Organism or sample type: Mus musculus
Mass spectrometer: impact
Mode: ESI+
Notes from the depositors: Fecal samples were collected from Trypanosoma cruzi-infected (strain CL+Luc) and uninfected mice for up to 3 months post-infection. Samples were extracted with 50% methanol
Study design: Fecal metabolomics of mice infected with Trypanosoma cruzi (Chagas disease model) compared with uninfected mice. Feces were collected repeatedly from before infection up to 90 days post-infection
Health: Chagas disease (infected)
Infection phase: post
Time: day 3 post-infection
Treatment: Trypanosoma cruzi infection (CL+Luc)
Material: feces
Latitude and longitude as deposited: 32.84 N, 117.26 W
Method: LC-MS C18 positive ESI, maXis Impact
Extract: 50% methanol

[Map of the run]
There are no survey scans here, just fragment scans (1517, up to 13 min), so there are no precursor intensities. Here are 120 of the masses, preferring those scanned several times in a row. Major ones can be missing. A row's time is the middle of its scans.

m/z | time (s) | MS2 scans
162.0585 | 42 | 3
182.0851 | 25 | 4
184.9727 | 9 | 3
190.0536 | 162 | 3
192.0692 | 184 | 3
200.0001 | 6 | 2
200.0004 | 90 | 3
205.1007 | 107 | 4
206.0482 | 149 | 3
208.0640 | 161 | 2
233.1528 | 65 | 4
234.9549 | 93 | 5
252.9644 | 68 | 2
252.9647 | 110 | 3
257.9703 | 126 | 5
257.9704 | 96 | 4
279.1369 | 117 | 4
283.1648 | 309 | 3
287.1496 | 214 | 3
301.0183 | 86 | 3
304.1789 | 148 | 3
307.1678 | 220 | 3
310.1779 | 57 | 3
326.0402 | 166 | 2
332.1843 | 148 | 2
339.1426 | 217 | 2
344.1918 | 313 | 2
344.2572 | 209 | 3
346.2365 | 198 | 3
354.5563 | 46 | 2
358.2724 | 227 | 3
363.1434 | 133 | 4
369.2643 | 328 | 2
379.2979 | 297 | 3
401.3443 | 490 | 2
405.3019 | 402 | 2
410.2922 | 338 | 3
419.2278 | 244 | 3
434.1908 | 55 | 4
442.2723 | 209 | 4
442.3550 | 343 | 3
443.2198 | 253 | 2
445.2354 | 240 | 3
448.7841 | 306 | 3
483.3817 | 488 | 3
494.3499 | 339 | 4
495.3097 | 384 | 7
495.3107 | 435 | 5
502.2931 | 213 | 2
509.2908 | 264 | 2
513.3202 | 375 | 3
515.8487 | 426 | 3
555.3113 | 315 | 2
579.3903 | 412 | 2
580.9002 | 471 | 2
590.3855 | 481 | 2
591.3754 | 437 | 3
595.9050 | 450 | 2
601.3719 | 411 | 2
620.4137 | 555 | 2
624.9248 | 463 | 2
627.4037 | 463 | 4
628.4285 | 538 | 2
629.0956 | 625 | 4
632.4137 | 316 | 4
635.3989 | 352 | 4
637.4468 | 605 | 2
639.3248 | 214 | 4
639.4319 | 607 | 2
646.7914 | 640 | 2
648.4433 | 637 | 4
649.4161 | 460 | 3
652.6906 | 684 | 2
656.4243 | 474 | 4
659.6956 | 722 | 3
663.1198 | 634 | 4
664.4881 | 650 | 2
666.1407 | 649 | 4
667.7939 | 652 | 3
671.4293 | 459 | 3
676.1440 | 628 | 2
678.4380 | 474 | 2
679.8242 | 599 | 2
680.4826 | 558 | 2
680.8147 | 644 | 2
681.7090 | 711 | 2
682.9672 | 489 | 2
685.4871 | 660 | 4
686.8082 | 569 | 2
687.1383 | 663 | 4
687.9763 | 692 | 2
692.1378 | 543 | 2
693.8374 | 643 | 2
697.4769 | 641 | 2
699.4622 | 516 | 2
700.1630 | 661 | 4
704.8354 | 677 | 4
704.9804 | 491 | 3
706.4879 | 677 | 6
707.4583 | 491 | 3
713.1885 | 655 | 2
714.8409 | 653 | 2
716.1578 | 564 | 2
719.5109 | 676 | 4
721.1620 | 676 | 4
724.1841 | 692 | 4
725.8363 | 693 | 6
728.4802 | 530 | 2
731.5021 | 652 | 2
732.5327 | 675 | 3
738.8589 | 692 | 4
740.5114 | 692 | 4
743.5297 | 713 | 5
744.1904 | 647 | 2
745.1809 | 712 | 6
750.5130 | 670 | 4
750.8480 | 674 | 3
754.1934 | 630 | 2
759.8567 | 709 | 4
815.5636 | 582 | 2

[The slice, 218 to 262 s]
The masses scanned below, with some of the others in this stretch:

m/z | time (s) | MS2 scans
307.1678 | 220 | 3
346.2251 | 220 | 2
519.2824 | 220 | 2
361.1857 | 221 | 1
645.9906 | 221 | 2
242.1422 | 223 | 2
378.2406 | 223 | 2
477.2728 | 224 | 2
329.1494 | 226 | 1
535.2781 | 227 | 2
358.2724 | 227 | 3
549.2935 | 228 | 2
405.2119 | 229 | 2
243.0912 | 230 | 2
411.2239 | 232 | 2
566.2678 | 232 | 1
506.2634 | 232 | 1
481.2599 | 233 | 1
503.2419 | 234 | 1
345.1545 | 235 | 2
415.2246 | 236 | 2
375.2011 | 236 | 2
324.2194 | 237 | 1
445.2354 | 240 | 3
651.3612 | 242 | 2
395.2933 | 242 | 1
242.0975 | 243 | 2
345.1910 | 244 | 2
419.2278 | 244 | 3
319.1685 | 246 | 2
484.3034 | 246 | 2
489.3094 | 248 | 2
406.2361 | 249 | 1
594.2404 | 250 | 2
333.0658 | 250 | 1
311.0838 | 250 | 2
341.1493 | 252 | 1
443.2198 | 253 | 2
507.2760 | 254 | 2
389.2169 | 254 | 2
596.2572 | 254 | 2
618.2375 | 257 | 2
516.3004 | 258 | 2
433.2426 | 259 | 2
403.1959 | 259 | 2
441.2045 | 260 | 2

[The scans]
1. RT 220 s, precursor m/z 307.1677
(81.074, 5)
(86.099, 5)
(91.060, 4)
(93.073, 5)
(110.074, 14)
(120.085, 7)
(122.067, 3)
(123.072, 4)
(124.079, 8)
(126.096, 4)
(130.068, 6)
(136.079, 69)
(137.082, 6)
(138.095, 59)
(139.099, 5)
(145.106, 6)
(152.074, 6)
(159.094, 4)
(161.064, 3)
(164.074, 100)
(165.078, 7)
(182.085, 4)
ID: The ion is C16H23N2O4+. A better scan would help confirm this. Much of the strong signal is not assigned to this ion.

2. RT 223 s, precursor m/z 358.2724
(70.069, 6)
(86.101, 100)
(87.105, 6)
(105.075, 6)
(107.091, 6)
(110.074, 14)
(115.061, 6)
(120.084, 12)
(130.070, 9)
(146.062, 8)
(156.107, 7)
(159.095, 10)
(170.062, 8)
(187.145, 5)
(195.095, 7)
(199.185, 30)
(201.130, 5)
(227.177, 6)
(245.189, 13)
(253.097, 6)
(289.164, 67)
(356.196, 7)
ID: Ion formula probably C18H36N3O4+. A better scan would help confirm this. Much of the strong signal is not assigned to this ion.

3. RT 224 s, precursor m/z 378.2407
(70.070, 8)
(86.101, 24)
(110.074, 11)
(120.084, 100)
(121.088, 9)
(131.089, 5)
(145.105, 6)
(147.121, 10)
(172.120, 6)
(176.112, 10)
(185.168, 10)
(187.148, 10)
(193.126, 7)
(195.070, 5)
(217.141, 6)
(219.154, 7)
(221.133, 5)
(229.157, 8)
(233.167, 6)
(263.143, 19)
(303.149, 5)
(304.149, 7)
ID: Ion formula probably C20H32N3O4+. Much of the strong signal is not assigned to this ion.

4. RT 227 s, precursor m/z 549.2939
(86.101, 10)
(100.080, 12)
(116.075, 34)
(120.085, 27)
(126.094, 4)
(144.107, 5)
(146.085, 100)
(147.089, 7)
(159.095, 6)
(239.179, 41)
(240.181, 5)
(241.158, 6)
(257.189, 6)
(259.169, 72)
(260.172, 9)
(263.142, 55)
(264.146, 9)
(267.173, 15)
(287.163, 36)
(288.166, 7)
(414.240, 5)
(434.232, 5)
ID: Ion formula probably C27H41N4O8+.
Annotated peaks:
239.179: C18H23+
241.158: C12H21N2O3+
267.173: C14H23N2O3+
414.240: C23H32N3O4+
434.232: C22H32N3O6+

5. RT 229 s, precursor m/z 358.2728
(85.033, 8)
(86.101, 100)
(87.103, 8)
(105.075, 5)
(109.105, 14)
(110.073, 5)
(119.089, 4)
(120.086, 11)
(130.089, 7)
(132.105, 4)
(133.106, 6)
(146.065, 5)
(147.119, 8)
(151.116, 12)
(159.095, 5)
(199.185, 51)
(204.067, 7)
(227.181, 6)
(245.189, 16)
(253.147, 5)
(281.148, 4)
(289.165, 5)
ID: Ion formula probably C18H36N3O4+. Much of the strong signal is not assigned to this ion.

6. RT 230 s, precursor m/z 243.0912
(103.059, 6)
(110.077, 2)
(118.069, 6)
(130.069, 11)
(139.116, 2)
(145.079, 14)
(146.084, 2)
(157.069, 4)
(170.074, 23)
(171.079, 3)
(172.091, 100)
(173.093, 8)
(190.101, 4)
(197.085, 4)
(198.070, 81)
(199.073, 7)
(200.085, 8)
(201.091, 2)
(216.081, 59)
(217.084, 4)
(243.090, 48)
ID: Ion formula probably C12H11N4O2+. A better scan would help confirm this. Much of the strong signal is not assigned to this ion.

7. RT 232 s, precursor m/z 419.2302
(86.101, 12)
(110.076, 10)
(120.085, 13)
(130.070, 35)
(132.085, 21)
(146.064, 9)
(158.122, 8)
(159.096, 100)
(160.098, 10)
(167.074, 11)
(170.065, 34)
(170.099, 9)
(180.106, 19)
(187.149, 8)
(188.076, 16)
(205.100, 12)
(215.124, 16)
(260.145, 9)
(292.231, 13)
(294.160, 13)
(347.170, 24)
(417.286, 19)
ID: C21H31N4O5+; most likely C21H30N4O5 as [M+H]+. No structure assigned. Much of the strong signal is not assigned to this ion.

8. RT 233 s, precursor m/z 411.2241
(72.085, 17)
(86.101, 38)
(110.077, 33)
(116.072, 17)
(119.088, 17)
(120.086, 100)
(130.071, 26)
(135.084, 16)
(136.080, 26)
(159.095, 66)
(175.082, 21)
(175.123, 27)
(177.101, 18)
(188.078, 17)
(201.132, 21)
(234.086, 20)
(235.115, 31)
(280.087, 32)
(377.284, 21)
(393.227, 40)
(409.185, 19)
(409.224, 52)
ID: No annotation.

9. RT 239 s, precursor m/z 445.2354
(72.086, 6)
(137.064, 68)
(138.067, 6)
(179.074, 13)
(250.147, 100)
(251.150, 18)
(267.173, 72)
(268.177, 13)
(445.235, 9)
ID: [M+H]+ of C24H32N2O6; best candidate, uncertain: JBIR-94, COc1cc(CCC(=O)NCCCCNC(=O)CCc2ccc(O)c(OC)c2)ccc1O. Likely class: Phenols.
Annotated peaks:
250.147: C14H20NO3+
267.173: C14H23N2O3+
445.235: C24H33N2O6+ precursor
Candidates for C24H32N2O6 [M+H]+, with the chance of each:
0.69 JBIR-94, COc1cc(CCC(=O)NCCCCNC(=O)CCc2ccc(O)c(OC)c2)ccc1O
0.31 not listed

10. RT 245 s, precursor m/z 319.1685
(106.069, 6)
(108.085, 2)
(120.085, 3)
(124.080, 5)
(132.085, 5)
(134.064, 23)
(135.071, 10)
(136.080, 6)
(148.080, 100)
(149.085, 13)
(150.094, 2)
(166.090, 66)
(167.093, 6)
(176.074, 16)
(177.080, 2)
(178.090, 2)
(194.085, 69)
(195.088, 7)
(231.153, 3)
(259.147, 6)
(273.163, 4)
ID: The ion is C17H23N2O4+. A better scan would help confirm this. Much of the strong signal is not assigned to this ion.

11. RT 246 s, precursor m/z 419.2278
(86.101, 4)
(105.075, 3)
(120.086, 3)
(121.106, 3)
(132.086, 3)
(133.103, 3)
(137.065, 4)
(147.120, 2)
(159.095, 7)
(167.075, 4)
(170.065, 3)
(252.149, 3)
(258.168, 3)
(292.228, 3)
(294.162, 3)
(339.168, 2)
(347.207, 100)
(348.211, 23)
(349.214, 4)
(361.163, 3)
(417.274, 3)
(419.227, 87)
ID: C18H36NaO9+; most likely C18H36O9 as [M+Na]+. No structure assigned. Likely class: Carboxylic acids and derivatives.
Candidates for C18H36O9 [M+Na]+, with the chance of each:
0.06 CCCOCCOCCOCCOCCOCCOCCOCCC(=O)O
0.04 O=C(O)CCOCCCOCCCOCCCOCCCOCC(O)CO (in silico)
0.04 CC(C)OCCOCCOCCOCCOCCOCCOCCC(=O)O
0.03 COCCOCCOCCOCCOCCCOCCCOCCC(=O)O (in silico)
0.83 not listed

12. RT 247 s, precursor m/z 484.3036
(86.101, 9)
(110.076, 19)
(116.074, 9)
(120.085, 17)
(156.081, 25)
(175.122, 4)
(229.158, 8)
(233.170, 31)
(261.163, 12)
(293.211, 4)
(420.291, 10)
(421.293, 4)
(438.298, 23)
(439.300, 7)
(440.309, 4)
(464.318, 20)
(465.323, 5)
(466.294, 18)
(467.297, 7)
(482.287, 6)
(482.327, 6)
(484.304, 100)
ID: Precursor loses H2O to 466.294, CH2O2 to 438.298.

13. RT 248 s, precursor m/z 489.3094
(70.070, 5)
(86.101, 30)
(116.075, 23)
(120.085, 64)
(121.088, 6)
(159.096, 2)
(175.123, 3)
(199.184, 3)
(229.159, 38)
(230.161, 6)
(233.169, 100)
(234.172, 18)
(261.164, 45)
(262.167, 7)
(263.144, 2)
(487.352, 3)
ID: C26H41N4O5+; most likely C26H40N4O5 as [M+H]+. No structure assigned. Much of the strong signal is not assigned to this ion.

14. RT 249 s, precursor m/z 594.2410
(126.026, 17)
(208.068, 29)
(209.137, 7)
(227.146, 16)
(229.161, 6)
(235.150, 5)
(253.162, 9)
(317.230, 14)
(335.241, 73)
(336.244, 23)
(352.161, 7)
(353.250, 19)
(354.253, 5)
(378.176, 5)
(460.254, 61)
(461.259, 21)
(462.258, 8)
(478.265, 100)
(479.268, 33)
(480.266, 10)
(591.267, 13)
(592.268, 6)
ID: C26H44NO10S2+; most likely C26H43NO10S2 as [M+H]+. No structure assigned. Likely class: Steroids and steroid derivatives.
Annotated peaks:
209.137: C13H21S+
229.161: C16H21O+
235.150: C18H19+
Candidates for C26H43NO10S2 [M+H]+, with the chance of each:
0.04 CC(CCC(=O)NCCS(=O)(=O)O)C1CCC2C3C(=O)CC4CC(OS(=O)(=O)O)CCC4(C)C3CC(O)C12C (in silico)
0.03 CC(CCC(=O)NCCS(=O)(=O)O)C1CCC2C3C(OS(=O)(=O)O)CC4CC(=O)CCC4(C)C3CC(O)C12C (in silico)
0.03 CC(CCC(=O)NCCS(=O)(=O)O)C1CCC2C3C(O)CC4CC(=O)CCC4(C)C3CC(OS(=O)(=O)O)C12C (in silico)
0.90 not listed

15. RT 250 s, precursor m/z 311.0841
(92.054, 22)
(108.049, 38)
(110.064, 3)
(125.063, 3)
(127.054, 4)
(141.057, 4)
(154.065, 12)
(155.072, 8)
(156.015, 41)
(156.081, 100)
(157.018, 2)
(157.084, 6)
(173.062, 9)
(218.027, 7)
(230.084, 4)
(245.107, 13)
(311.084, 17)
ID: [M+H]+ of C12H14N4O4S, probably Sulfadimethoxine, COc1cc(NS(=O)(=O)c2ccc(N)cc2)nc(OC)n1. Likely class: Benzene and substituted derivatives.
Annotated peaks:
92.054: C3H10NS+
108.049: C3H10NOS+
127.054: C10H7+
155.072: C8H11O3+
156.081: C11H10N+
245.107: C12H13N4O2+ (H2O2S lost)
311.084: C12H15N4O4S+ precursor
Candidates for C12H14N4O4S [M+H]+, with the chance of each:
0.79 Sulfadimethoxine, COc1cc(NS(=O)(=O)c2ccc(N)cc2)nc(OC)n1
0.09 sulphamoprine, COc1cc(OC)nc(NS(=O)(=O)c2ccc(N)cc2)n1
0.05 Sulfadoxine, COc1ncnc(NS(=O)(=O)c2ccc(N)cc2)c1OC
0.07 not listed

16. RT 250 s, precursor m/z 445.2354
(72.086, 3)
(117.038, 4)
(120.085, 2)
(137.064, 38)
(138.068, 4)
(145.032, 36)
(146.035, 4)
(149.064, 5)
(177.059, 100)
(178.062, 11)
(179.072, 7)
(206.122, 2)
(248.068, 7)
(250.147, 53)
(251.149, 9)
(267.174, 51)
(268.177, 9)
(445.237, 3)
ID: [M+H]+ of C24H32N2O6, probably JBIR-94, COc1cc(CCC(=O)NCCCCNC(=O)CCc2ccc(O)c(OC)c2)ccc1O.
Annotated peaks:
179.072: C10H11O3+
250.147: C14H20NO3+
445.237: C24H33N2O6+ precursor
Candidates for C24H32N2O6 [M+H]+, with the chance of each:
0.74 JBIR-94, COc1cc(CCC(=O)NCCCCNC(=O)CCc2ccc(O)c(OC)c2)ccc1O
0.26 not listed

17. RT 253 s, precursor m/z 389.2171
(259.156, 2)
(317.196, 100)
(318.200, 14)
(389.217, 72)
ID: Ion formula probably C17H34NaO8+.
Candidates for C17H34O8 [M+Na]+, with the chance of each:
0.37 CCCCOCCOCCOCCOCCOCCOCCC(=O)O
0.63 not listed

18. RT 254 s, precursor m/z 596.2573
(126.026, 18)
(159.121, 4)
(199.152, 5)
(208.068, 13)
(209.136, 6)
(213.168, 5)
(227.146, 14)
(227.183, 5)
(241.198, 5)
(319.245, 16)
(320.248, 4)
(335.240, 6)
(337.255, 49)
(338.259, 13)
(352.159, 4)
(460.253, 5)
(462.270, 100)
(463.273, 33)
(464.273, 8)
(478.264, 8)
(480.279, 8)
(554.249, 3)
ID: Tentatively 3-Sulfocholyltaurine, CC(CCC(=O)NCCS(=O)(=O)O)C1CCC2C3C(O)CC4CC(OS(=O)(=O)O)CCC4(C)C3CC(O)C12C or a related isomer (C26H45NO10S2, [M+H]+). Likely class: Steroids and steroid derivatives.
Annotated peaks:
159.121: C9H19S+
199.152: C12H23S+
209.136: C13H21S+
213.168: C13H25S+
227.183: C14H27S+
241.198: C18H25+
Candidates for C26H45NO10S2 [M+H]+, with the chance of each:
0.40 3-Sulfocholyltaurine, CC(CCC(=O)NCCS(=O)(=O)O)C1CCC2C3C(O)CC4CC(OS(=O)(=O)O)CCC4(C)C3CC(O)C12C
0.13 CC(CCC(=O)NCCS(=O)(=O)O)C1CCC2C3C(OS(=O)(=O)O)CC4CC(O)CCC4(C)C3CC(O)C12C
0.06 CC(CCC(=O)NCCS(=O)(=O)O)C1CCC2C3C(OS(=O)(=O)O)C(O)C4CC(O)CCC4(C)C3CCC12C
0.41 not listed

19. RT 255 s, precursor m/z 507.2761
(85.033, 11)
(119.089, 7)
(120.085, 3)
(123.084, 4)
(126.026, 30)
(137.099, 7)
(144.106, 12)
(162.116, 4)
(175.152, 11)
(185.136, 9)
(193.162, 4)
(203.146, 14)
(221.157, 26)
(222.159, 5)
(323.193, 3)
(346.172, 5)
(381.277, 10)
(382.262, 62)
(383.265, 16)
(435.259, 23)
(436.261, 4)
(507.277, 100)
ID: Ion formula probably C23H43N2O8S+.
Annotated peaks:
119.089: C6H15S+
120.085: C5H14NS+
185.136: C11H21S+
203.146: C11H23OS+
221.157: C11H25O2S+
346.172: C16H28NO5S+
381.277: C21H37N2O4+
435.259: C20H39N2O6S+ (C3H4O2 lost)
507.277: C23H43N2O8S+ precursor

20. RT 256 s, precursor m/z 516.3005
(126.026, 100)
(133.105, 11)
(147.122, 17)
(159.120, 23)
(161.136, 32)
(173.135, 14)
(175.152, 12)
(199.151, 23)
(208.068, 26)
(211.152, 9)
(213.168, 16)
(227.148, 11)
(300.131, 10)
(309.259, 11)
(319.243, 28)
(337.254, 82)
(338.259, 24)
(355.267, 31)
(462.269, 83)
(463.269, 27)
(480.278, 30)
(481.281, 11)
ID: The ion is C26H46NO7S+. Likely class: Steroids and steroid derivatives.
Annotated peaks:
133.105: C7H17S+
147.122: C8H19S+
159.120: C9H19S+
161.136: C9H21S+
173.135: C10H21S+
211.152: C13H23S+
213.168: C13H25S+
227.148: C13H23OS+
300.131: C14H22NO4S+
309.259: C23H33+
319.243: C24H31+
337.254: C24H33O+
462.269: C26H40NO4S+ (3 H2O lost)
480.278: C26H42NO5S+ (2 H2O lost)

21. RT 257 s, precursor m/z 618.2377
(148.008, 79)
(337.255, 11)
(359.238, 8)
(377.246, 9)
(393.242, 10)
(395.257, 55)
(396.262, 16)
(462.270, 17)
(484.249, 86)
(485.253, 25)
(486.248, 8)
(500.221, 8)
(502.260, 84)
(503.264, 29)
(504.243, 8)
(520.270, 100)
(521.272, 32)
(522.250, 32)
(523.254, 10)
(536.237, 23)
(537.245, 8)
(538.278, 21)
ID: Comes out with scan 18, and together they fit one molecule, C26H45NO10S2, as [M+H]+ there and [M+Na]+ here. So this ion is probably C26H45NNaO10S2+.
Annotated peaks:
148.008: C4H6NO3S+

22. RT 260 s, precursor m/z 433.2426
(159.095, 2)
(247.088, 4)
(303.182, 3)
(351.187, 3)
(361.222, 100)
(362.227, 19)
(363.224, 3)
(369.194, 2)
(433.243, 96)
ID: C19H38NaO9+; most likely C19H38O9 as [M+Na]+. No structure assigned. Likely class: Carboxylic acids and derivatives.
Candidates for C19H38O9 [M+Na]+, with the chance of each:
0.23 CCCCOCCOCCOCCOCCOCCOCCOCCC(=O)O
0.77 not listed

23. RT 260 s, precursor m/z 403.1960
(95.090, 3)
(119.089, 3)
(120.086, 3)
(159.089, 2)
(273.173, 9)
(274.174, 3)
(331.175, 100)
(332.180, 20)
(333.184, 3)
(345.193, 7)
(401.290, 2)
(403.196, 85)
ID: C17H32NaO9+; most likely C17H32O9 as [M+Na]+. No structure assigned. Likely class: Carboxylic acids and derivatives.
Annotated peaks:
273.173: C14H25O5+
403.196: C17H32NaO9+ precursor
Candidates for C17H32O9 [M+Na]+, with the chance of each:
0.21 C=CCOCCOCCOCCOCCOCCOCCOCC(=O)O
0.13 C=COCCOCCOCCOCCOCCOCCOCCC(=O)O
0.04 C=CC(=O)OCCOCCOCCOCCOCCOCCOCCO
0.62 not listed

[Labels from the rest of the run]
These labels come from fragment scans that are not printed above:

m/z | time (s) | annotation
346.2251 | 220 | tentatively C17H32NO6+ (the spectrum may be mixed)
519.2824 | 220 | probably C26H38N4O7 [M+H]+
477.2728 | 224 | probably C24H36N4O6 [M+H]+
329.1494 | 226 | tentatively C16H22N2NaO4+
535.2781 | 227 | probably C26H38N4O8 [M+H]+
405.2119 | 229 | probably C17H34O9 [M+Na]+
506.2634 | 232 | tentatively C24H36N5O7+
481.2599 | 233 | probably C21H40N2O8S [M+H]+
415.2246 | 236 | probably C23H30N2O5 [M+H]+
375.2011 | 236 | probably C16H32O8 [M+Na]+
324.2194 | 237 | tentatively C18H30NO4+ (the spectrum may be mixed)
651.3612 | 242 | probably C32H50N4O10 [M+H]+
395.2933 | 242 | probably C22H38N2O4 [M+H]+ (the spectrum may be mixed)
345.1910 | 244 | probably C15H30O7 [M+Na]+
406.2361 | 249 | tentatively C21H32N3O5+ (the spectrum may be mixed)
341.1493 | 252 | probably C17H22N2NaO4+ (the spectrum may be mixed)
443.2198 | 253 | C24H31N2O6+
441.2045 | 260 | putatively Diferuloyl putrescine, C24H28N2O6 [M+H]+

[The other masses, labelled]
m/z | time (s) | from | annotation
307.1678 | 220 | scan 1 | probably C16H23N2O4+ (the spectrum may be mixed)
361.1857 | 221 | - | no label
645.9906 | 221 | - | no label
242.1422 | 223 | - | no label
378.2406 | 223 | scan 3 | tentatively C20H32N3O4+ (the spectrum may be mixed)
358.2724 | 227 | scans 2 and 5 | tentatively C18H36N3O4+ (the spectrum may be mixed)
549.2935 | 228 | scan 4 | tentatively C27H41N4O8+
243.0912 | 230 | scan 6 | tentatively C12H11N4O2+ (the spectrum may be mixed)
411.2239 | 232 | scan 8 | no label
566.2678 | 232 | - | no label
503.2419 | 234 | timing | probably [M+Na]+ of the molecule that gives 481.2599 (C21H40N2O8S)
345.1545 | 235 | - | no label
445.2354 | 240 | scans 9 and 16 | likely JBIR-94, C24H32N2O6 [M+H]+
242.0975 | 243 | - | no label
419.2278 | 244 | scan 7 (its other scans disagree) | probably C21H30N4O5 [M+H]+ (the spectrum may be mixed)
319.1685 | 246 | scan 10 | probably C17H23N2O4+ (the spectrum may be mixed)
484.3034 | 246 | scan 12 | no label
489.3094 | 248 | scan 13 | probably C26H40N4O5 [M+H]+ (the spectrum may be mixed)
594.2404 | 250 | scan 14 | probably C26H43NO10S2 [M+H]+
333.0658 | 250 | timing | probably [M+Na]+ of the molecule that gives 311.0838 (likely Sulfadimethoxine), often an added standard
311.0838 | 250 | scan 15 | likely Sulfadimethoxine, C12H14N4O4S [M+H]+, often an added standard
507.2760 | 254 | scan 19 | tentatively C23H43N2O8S+
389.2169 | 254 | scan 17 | tentatively C17H34NaO8+
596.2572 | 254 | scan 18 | tentatively 3-Sulfocholyltaurine or an isomer, C26H45NO10S2 [M+H]+
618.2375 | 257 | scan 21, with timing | probably [M+Na]+ of the molecule that gives 596.2572 (tentatively 3-Sulfocholyltaurine or an isomer)
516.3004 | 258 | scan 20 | C26H46NO7S+
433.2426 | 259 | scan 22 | probably C19H38O9 [M+Na]+
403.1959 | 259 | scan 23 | probably C17H32O9 [M+Na]+

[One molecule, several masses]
- At 233 s, 2 masses probably come from one molecule, C21H40N2O8S: 481.2599 [M+H]+ and 503.2419 [M+Na]+.
- At 250 s, 2 masses probably come from one molecule, likely Sulfadimethoxine (C12H14N4O4S), often an added standard: 311.0838 [M+H]+ and 333.0658 [M+Na]+.
- At 254 s, 2 masses probably come from one molecule, tentatively 3-Sulfocholyltaurine or an isomer (C26H45NO10S2): 596.2572 [M+H]+ and 618.2375 [M+Na]+.